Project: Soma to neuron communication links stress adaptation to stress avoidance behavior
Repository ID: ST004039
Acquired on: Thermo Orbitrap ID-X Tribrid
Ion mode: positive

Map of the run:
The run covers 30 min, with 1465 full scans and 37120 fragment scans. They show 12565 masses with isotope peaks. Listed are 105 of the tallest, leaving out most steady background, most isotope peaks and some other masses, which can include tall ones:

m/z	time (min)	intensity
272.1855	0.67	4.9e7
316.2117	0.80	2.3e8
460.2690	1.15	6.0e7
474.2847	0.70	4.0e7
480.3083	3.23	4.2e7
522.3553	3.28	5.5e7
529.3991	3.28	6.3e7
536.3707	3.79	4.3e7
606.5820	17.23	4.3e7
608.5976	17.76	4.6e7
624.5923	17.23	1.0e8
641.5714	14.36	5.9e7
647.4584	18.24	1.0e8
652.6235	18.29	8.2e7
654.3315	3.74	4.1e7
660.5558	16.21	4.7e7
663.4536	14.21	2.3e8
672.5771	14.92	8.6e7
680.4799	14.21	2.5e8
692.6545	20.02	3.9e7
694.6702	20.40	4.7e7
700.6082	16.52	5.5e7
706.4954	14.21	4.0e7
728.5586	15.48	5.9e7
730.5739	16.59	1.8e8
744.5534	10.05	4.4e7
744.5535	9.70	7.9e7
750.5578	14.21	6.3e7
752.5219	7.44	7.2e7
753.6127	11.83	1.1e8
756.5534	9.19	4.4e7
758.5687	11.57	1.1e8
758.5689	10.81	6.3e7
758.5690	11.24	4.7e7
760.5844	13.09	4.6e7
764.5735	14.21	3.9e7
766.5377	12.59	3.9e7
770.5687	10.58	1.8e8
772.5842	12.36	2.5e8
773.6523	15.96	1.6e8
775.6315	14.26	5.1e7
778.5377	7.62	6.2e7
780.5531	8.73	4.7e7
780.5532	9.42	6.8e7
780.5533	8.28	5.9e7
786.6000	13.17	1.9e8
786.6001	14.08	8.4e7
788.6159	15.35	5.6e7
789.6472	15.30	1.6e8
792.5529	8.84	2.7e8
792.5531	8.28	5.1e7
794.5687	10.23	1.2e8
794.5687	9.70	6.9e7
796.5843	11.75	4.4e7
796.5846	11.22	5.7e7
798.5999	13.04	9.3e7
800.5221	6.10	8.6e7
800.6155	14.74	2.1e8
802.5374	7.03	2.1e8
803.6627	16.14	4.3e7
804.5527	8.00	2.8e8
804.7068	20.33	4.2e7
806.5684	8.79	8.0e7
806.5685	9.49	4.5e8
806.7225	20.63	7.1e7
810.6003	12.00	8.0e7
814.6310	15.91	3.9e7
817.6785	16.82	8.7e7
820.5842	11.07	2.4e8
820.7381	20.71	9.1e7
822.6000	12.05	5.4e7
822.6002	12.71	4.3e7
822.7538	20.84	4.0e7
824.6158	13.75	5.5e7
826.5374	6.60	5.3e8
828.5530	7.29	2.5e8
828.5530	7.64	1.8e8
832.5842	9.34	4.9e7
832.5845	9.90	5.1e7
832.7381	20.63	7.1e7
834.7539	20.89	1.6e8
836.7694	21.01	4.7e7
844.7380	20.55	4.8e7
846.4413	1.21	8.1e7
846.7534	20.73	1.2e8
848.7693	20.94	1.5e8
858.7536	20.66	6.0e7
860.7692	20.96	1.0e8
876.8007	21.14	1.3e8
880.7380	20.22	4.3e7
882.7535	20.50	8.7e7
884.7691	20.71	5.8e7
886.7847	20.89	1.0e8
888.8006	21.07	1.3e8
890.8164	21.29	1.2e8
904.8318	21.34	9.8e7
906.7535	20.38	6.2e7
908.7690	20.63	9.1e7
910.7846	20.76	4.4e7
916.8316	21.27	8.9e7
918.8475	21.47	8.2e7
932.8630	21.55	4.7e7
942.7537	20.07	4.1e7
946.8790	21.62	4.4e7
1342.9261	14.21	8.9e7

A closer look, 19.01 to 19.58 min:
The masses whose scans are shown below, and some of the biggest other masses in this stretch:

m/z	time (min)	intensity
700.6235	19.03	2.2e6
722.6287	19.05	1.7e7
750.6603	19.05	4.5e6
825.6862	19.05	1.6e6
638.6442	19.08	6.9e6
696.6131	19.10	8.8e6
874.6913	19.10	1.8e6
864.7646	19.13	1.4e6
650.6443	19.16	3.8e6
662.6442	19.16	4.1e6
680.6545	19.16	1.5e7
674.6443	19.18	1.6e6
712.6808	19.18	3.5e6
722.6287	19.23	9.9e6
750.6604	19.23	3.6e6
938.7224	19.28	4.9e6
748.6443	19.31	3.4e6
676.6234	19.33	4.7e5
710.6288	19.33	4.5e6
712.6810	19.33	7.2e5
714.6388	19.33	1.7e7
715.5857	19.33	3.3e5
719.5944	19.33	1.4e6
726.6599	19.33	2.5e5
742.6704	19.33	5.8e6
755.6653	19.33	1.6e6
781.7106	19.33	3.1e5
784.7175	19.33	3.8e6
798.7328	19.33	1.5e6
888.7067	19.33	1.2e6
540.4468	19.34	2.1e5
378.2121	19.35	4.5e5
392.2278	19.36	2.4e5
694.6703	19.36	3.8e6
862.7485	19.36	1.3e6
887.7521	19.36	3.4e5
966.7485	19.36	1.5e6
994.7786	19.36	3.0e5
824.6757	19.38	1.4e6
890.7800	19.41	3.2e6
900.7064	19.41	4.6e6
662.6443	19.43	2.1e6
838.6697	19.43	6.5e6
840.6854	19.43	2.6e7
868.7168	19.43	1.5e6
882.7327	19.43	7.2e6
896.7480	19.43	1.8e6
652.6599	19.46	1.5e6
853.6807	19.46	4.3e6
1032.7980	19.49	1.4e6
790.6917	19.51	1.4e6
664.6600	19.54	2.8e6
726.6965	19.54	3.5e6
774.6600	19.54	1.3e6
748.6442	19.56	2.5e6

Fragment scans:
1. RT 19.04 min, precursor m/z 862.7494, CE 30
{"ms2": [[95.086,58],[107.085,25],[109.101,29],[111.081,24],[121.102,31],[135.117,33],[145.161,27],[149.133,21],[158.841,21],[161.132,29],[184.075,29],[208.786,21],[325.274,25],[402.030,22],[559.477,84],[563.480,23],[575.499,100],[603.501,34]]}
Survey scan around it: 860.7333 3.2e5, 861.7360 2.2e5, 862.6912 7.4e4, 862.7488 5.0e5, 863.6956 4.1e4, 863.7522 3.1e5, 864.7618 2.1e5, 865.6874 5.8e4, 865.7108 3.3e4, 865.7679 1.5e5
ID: By mass alone: 161.132 C12H17+, 109.101 C8H13+, 107.085 C8H11+, 95.086 C7H11+.

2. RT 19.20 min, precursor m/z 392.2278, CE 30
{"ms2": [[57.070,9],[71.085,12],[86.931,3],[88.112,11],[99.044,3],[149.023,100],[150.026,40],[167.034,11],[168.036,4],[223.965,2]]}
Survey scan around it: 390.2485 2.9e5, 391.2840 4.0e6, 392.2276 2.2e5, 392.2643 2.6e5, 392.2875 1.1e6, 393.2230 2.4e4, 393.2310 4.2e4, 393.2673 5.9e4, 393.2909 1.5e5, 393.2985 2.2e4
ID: Tentative composition C18H34NO8+. This ion alone may not settle the call. The spectrum may be mixed.
Assigned peaks: m/z 167.034 C8H7O4+; m/z 149.023 C8H5O3+; m/z 88.112 C5H14N+; m/z 71.085 C5H11+; m/z 57.070 C4H9+

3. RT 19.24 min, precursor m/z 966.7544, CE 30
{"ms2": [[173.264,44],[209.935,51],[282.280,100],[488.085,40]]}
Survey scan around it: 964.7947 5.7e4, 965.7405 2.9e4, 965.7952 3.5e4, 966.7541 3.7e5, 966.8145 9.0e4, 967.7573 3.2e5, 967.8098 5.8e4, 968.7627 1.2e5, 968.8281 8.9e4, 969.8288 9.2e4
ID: Ion formula C63H100NO6+; adduct and structure open. This scan alone may not settle the call.

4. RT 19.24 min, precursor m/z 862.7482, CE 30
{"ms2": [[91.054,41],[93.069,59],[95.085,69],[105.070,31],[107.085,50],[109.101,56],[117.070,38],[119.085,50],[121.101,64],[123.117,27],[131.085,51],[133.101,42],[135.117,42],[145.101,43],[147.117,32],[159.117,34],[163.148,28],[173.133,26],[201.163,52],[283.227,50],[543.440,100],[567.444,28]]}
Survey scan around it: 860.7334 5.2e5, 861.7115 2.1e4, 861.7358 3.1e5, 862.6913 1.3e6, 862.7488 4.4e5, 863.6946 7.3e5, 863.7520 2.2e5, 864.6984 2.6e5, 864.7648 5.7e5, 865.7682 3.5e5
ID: Ion formula C53H100NO7+; adduct and structure open. Likely class: Glycerolipids. This scan alone may not settle the call. The spectrum may be mixed.
Assigned peaks: m/z 283.227 C17H31O3+; m/z 201.163 C15H21+; m/z 173.133 C13H17+; m/z 163.148 C12H19+; m/z 159.117 C12H15+; m/z 147.117 C11H15+; m/z 145.101 C11H13+; m/z 135.117 C10H15+; m/z 133.101 C10H13+; m/z 131.085 C10H11+; m/z 123.117 C9H15+; m/z 121.101 C9H13+; m/z 119.085 C9H11+; m/z 117.070 C9H9+; m/z 109.101 C8H13+; m/z 107.085 C8H11+; m/z 105.070 C8H9+; m/z 95.085 C7H11+; m/z 93.069 C7H9+; m/z 91.054 C7H7+

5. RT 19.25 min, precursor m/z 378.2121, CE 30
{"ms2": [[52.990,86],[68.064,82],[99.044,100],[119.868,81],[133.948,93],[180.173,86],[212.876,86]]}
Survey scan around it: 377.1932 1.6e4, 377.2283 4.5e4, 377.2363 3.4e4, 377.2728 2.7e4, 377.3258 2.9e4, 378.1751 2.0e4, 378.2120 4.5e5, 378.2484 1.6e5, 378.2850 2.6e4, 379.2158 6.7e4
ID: Tentative composition C17H32NO8+. This scan alone may not settle the call. Some main peaks are unassigned, so the spectrum may be mixed.

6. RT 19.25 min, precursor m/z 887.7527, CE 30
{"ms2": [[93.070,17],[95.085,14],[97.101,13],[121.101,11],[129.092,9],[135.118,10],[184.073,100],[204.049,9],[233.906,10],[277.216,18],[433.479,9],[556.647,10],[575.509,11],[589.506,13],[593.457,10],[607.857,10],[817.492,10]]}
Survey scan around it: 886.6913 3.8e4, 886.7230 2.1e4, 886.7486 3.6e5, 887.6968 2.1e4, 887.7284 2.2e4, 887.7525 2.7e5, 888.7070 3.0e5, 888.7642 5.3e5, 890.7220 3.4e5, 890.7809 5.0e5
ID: By mass alone: 121.101 C9H13+, 97.101 C7H13+, 95.085 C7H11+, 93.070 C7H9+.

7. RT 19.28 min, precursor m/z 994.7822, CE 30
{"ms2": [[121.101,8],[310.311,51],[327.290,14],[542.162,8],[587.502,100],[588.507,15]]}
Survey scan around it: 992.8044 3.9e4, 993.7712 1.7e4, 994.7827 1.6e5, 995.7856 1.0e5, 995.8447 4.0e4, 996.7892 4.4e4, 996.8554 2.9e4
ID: Likely formula C58H108NO9P ([M+H]+, ion C58H109NO9P+). Likely class: Glycerophospholipids.
Candidates for C58H108NO9P [M+H]+, with the chance of each: CCCCCC=CCC=CCC=CCCCCC(=O)OCC(COP(=O)(O)OCCNC(=O)CCCCCCCCCCCCCCCCC)OC(=O)CCCCCCCCCCCCCCCC: 17%; CCCCCC=CCC=CCC=CCCCCC(=O)OC(COC(=O)CCCCCCCCCCCCCCCC)COP(=O)(O)OCCNC(=O)CCCCCCCCCCCCCCCCC: 14%; not listed: 69%
Assigned peaks: m/z 587.502 C38H67O4+; m/z 327.290 C23H37N+•; m/z 310.311 C20H40NO+; m/z 121.101 C9H13+

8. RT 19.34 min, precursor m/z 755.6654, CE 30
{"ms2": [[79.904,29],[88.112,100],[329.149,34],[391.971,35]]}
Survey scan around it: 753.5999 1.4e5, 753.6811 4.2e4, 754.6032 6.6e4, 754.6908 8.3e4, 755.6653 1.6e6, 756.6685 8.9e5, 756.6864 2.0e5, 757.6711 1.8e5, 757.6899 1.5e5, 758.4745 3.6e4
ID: Tentative composition C48H87N2O4+. This ion alone may not settle the call.
Assigned peaks: m/z 88.112 C5H14N+

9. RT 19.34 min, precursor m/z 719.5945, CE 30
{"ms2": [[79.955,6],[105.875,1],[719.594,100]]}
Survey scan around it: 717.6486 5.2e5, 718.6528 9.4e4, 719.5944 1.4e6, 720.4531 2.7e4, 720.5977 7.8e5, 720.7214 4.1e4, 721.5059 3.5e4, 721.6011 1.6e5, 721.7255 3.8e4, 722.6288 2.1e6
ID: Tentative composition C46H80NaO4+. This ion alone may not settle the call.

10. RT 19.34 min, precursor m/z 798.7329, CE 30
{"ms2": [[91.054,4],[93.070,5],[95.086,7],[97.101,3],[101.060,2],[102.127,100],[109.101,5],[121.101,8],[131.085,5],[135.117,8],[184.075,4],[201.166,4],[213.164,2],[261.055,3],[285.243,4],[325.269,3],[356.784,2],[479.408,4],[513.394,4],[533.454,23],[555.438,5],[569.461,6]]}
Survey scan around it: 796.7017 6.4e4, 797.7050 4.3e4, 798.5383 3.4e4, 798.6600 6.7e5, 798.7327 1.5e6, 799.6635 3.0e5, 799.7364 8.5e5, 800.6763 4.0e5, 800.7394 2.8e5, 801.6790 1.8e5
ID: By mass alone: 121.101 C9H13+, 109.101 C8H13+, 102.127 C6H16N+, 95.086 C7H11+.

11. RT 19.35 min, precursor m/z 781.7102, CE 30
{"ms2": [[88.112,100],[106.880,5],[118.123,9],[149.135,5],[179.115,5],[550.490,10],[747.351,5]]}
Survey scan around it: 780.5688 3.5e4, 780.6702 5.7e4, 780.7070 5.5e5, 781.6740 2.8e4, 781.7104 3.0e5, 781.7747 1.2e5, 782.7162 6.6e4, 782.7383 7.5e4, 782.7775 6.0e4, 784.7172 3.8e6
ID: Tentative composition C48H94NO6+. What was isolated is the M+1 isotope of that ion.

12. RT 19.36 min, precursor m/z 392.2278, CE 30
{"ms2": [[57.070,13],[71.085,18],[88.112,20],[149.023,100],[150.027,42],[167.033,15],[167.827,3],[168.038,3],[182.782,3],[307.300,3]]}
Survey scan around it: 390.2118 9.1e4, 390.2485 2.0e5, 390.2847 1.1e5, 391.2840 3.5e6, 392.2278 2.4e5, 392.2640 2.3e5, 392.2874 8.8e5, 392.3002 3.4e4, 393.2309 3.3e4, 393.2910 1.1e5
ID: Tentative composition C18H34NO8+. This ion alone may not settle the call. The spectrum may be mixed.
Assigned peaks: m/z 167.033 C8H7O4+; m/z 149.023 C8H5O3+; m/z 88.112 C5H14N+; m/z 71.085 C5H11+; m/z 57.070 C4H9+

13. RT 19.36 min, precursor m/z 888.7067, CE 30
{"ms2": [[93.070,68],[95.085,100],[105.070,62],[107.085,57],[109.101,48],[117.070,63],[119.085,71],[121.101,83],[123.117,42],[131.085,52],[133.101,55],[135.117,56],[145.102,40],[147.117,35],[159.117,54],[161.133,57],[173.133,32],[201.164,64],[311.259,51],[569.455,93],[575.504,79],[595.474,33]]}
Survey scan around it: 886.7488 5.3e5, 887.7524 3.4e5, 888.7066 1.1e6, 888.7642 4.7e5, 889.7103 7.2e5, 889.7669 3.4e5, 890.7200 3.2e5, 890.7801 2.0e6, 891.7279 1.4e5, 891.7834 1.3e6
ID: Ion formula C57H94NO6+; adduct and structure open. Likely class: Glycerolipids.
Assigned peaks: m/z 595.474 C42H61NO+•; m/z 575.504 C40H65NO+•; m/z 569.455 C37H61O4+; m/z 201.164 C15H21+; m/z 173.133 C13H17+; m/z 161.133 C12H17+; m/z 159.117 C12H15+; m/z 147.117 C11H15+; m/z 145.102 C11H13+; m/z 135.117 C10H15+; m/z 133.101 C10H13+; m/z 131.085 C10H11+; m/z 123.117 C9H15+; m/z 121.101 C9H13+; m/z 119.085 C9H11+; m/z 117.070 C9H9+; m/z 109.101 C8H13+; m/z 107.085 C8H11+; m/z 105.070 C8H9+; m/z 95.085 C7H11+; m/z 93.070 C7H9+

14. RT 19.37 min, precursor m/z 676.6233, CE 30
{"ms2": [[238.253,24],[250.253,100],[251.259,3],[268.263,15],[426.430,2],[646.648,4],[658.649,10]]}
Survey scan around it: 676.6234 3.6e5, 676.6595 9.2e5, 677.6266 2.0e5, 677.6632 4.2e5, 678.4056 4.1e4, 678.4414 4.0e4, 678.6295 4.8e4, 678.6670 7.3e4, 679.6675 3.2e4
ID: A weak lead: Cer 43:3;O3, C43H81NO4, [M+H]+. The spectrum may be mixed.
Assigned peaks: m/z 268.263 C17H34NO+; m/z 250.253 C17H32N+; m/z 238.253 C16H32N+

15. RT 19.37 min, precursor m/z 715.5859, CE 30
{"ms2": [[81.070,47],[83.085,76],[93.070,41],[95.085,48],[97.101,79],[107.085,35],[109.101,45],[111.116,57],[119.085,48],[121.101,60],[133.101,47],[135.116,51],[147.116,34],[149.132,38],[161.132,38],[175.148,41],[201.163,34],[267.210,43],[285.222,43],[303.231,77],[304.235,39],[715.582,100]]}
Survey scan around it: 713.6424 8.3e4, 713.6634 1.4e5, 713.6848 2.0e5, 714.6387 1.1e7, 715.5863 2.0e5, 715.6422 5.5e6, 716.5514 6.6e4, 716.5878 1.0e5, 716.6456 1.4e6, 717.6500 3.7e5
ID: Tentative composition C43H80NaO6+. The spectrum may be mixed.
Assigned peaks: m/z 715.582 precursor; m/z 303.231 C20H31O2+; m/z 285.222 C20H29O+; m/z 267.210 C20H27+; m/z 201.163 C15H21+; m/z 175.148 C13H19+; m/z 161.132 C12H17+; m/z 149.132 C11H17+; m/z 147.116 C11H15+; m/z 135.116 C10H15+; m/z 133.101 C10H13+; m/z 121.101 C9H13+; m/z 119.085 C9H11+; m/z 111.116 C8H15+; m/z 109.101 C8H13+; m/z 107.085 C8H11+; m/z 97.101 C7H13+; m/z 95.085 C7H11+; m/z 93.070 C7H9+; m/z 83.085 C6H11+; m/z 81.070 C6H9+

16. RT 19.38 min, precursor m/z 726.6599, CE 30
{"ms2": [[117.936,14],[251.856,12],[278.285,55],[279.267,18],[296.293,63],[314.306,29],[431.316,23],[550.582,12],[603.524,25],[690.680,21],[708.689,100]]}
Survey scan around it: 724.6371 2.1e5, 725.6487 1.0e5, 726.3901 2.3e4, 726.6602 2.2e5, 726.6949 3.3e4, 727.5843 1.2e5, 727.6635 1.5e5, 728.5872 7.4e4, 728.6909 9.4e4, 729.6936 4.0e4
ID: Tentative composition C44H88NO6+. Some main peaks are unassigned, so the spectrum may be mixed.

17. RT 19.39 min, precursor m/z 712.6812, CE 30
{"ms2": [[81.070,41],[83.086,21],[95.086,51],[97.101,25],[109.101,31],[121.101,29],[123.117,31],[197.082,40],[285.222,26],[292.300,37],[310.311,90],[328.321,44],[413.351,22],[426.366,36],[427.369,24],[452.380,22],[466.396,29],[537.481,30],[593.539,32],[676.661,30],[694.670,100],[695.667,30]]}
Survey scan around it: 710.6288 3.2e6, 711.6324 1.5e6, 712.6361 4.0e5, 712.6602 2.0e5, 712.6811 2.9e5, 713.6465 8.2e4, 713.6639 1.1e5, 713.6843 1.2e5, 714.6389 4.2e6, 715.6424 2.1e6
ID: Ion formula C44H90NO5+; adduct and structure open. The spectrum may be mixed.

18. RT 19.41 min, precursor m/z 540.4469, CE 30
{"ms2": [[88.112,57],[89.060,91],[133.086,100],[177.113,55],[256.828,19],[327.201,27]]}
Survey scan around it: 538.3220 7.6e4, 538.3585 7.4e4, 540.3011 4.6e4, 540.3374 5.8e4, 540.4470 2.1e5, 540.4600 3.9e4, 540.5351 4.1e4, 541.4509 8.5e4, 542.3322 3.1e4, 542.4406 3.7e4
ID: Ion formula C28H62NO8+; adduct and structure open.
Assigned peaks: m/z 327.201 C14H31O8+

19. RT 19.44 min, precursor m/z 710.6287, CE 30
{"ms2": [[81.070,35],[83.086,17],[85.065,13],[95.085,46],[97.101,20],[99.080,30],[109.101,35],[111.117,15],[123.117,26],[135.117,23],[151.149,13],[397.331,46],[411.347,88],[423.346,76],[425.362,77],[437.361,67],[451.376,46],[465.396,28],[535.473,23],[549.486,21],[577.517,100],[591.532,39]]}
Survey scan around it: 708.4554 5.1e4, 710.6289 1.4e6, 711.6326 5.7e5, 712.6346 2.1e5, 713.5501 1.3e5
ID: Ion formula C43H84NO6+; adduct and structure open. Likely class: Glycerolipids.
Assigned peaks: m/z 591.532 C38H71O4+ (C5H13NO2 lost); m/z 577.517 C37H69O4+ (C6H15NO2 lost); m/z 549.486 C35H65O4+ (C8H19NO2 lost); m/z 451.376 C28H51O4+; m/z 437.361 C27H49O4+; m/z 425.362 C26H49O4+; m/z 423.346 C26H47O4+; m/z 411.347 C25H47O4+; m/z 397.331 C24H45O4+; m/z 151.149 C11H19+; m/z 135.117 C10H15+; m/z 123.117 C9H15+; m/z 111.117 C8H15+; m/z 109.101 C8H13+; m/z 99.080 C6H11O+; m/z 97.101 C7H13+; m/z 95.085 C7H11+; m/z 85.065 C5H9O+; m/z 83.086 C6H11+; m/z 81.070 C6H9+

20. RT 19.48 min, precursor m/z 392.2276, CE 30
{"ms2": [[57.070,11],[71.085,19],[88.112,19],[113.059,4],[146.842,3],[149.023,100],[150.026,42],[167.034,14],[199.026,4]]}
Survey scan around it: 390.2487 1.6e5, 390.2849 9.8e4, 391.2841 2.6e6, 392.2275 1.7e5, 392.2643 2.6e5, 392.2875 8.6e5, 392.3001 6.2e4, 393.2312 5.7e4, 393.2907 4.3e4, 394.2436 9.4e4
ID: Tentative composition C18H34NO8+. This ion alone may not settle the call. The spectrum may be mixed.
Assigned peaks: m/z 167.034 C8H7O4+; m/z 149.023 C8H5O3+; m/z 113.059 C6H9O2+; m/z 88.112 C5H14N+; m/z 71.085 C5H11+; m/z 57.070 C4H9+

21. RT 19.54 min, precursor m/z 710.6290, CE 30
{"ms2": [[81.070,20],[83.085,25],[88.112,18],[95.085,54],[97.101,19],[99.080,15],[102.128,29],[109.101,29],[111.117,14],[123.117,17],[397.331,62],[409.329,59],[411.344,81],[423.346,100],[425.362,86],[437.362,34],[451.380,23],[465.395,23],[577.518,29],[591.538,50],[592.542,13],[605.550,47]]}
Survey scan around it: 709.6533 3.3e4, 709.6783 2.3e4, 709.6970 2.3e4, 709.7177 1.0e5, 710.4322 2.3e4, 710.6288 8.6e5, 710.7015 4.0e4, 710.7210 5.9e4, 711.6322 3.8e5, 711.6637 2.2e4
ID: Ion formula C43H84NO6+; adduct and structure open. Likely class: Glycerolipids.
Assigned peaks: m/z 605.550 C39H73O4+ (C4H11NO2 lost); m/z 577.518 C37H69O4+ (C6H15NO2 lost); m/z 437.362 C27H49O4+; m/z 425.362 C26H49O4+; m/z 423.346 C26H47O4+; m/z 409.329 C25H45O4+; m/z 397.331 C24H45O4+; m/z 123.117 C9H15+; m/z 111.117 C8H15+; m/z 109.101 C8H13+; m/z 99.080 C6H11O+; m/z 97.101 C7H13+; m/z 95.085 C7H11+; m/z 83.085 C6H11+; m/z 81.070 C6H9+

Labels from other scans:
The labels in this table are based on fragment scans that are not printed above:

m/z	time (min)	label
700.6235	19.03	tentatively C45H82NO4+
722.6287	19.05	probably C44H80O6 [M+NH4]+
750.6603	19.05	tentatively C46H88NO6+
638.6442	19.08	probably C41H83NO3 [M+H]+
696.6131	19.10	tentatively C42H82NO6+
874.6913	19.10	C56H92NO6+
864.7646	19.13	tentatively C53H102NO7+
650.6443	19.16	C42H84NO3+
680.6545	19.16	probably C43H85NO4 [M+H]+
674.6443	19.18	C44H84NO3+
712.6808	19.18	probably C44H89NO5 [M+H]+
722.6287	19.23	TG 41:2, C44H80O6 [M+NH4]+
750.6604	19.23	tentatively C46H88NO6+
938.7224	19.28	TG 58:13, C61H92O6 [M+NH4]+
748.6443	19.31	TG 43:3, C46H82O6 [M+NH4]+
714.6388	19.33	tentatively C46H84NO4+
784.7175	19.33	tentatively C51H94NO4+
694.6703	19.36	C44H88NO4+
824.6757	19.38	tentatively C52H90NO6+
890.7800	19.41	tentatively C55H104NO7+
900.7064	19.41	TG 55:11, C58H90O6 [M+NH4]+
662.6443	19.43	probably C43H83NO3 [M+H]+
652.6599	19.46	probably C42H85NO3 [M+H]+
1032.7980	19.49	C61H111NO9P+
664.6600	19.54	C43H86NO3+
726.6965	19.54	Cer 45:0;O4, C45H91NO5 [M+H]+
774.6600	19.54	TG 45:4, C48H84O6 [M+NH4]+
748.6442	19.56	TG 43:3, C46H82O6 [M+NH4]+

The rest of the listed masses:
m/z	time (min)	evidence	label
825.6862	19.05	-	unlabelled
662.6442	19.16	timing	probably [M+H-H2O]+ of the molecule that gives 680.6545 (C43H85NO4)
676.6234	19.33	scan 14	tentatively Cer 43:3;O3, C43H81NO4 [M+H]+ (the spectrum may be mixed)
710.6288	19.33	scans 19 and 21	C43H84NO6+
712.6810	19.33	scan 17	probably C44H90NO5+ (the spectrum may be mixed)
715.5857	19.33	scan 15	tentatively C43H80NaO6+ (the spectrum may be mixed)
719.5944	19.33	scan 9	tentatively C46H80NaO4+
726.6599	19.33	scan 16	tentatively C44H88NO6+ (the spectrum may be mixed)
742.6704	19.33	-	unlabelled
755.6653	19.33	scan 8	tentatively C48H87N2O4+
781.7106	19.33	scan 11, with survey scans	probably an isotope peak of 780.7068
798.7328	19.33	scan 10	unlabelled
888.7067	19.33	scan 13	C57H94NO6+
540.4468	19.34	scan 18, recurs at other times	C28H62NO8+ (perhaps background, or a peak's tail)
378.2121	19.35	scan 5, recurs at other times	tentatively C17H32NO8+ (the spectrum may be mixed) (perhaps background, or a peak's tail)
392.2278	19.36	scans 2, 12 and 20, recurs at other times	tentatively C18H34NO8+ (the spectrum may be mixed) (perhaps background, or a peak's tail)
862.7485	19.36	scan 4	probably C53H100NO7+ (the spectrum may be mixed)
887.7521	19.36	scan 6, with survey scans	probably an isotope peak of 886.7489
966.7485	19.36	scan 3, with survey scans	probably an isotope peak of 964.7383, and not the ion that its scan alone suggests
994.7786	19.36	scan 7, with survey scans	probably an isotope peak of 992.7693, and not the ion that its scan alone suggests
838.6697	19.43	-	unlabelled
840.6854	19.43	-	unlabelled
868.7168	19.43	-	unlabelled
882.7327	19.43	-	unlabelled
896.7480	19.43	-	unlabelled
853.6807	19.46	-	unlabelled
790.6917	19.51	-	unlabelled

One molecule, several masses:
- At 19.16 min, 2 masses probably come from one molecule, C43H85NO4: 680.6545 [M+H]+ and 662.6442 [M+H-H2O]+.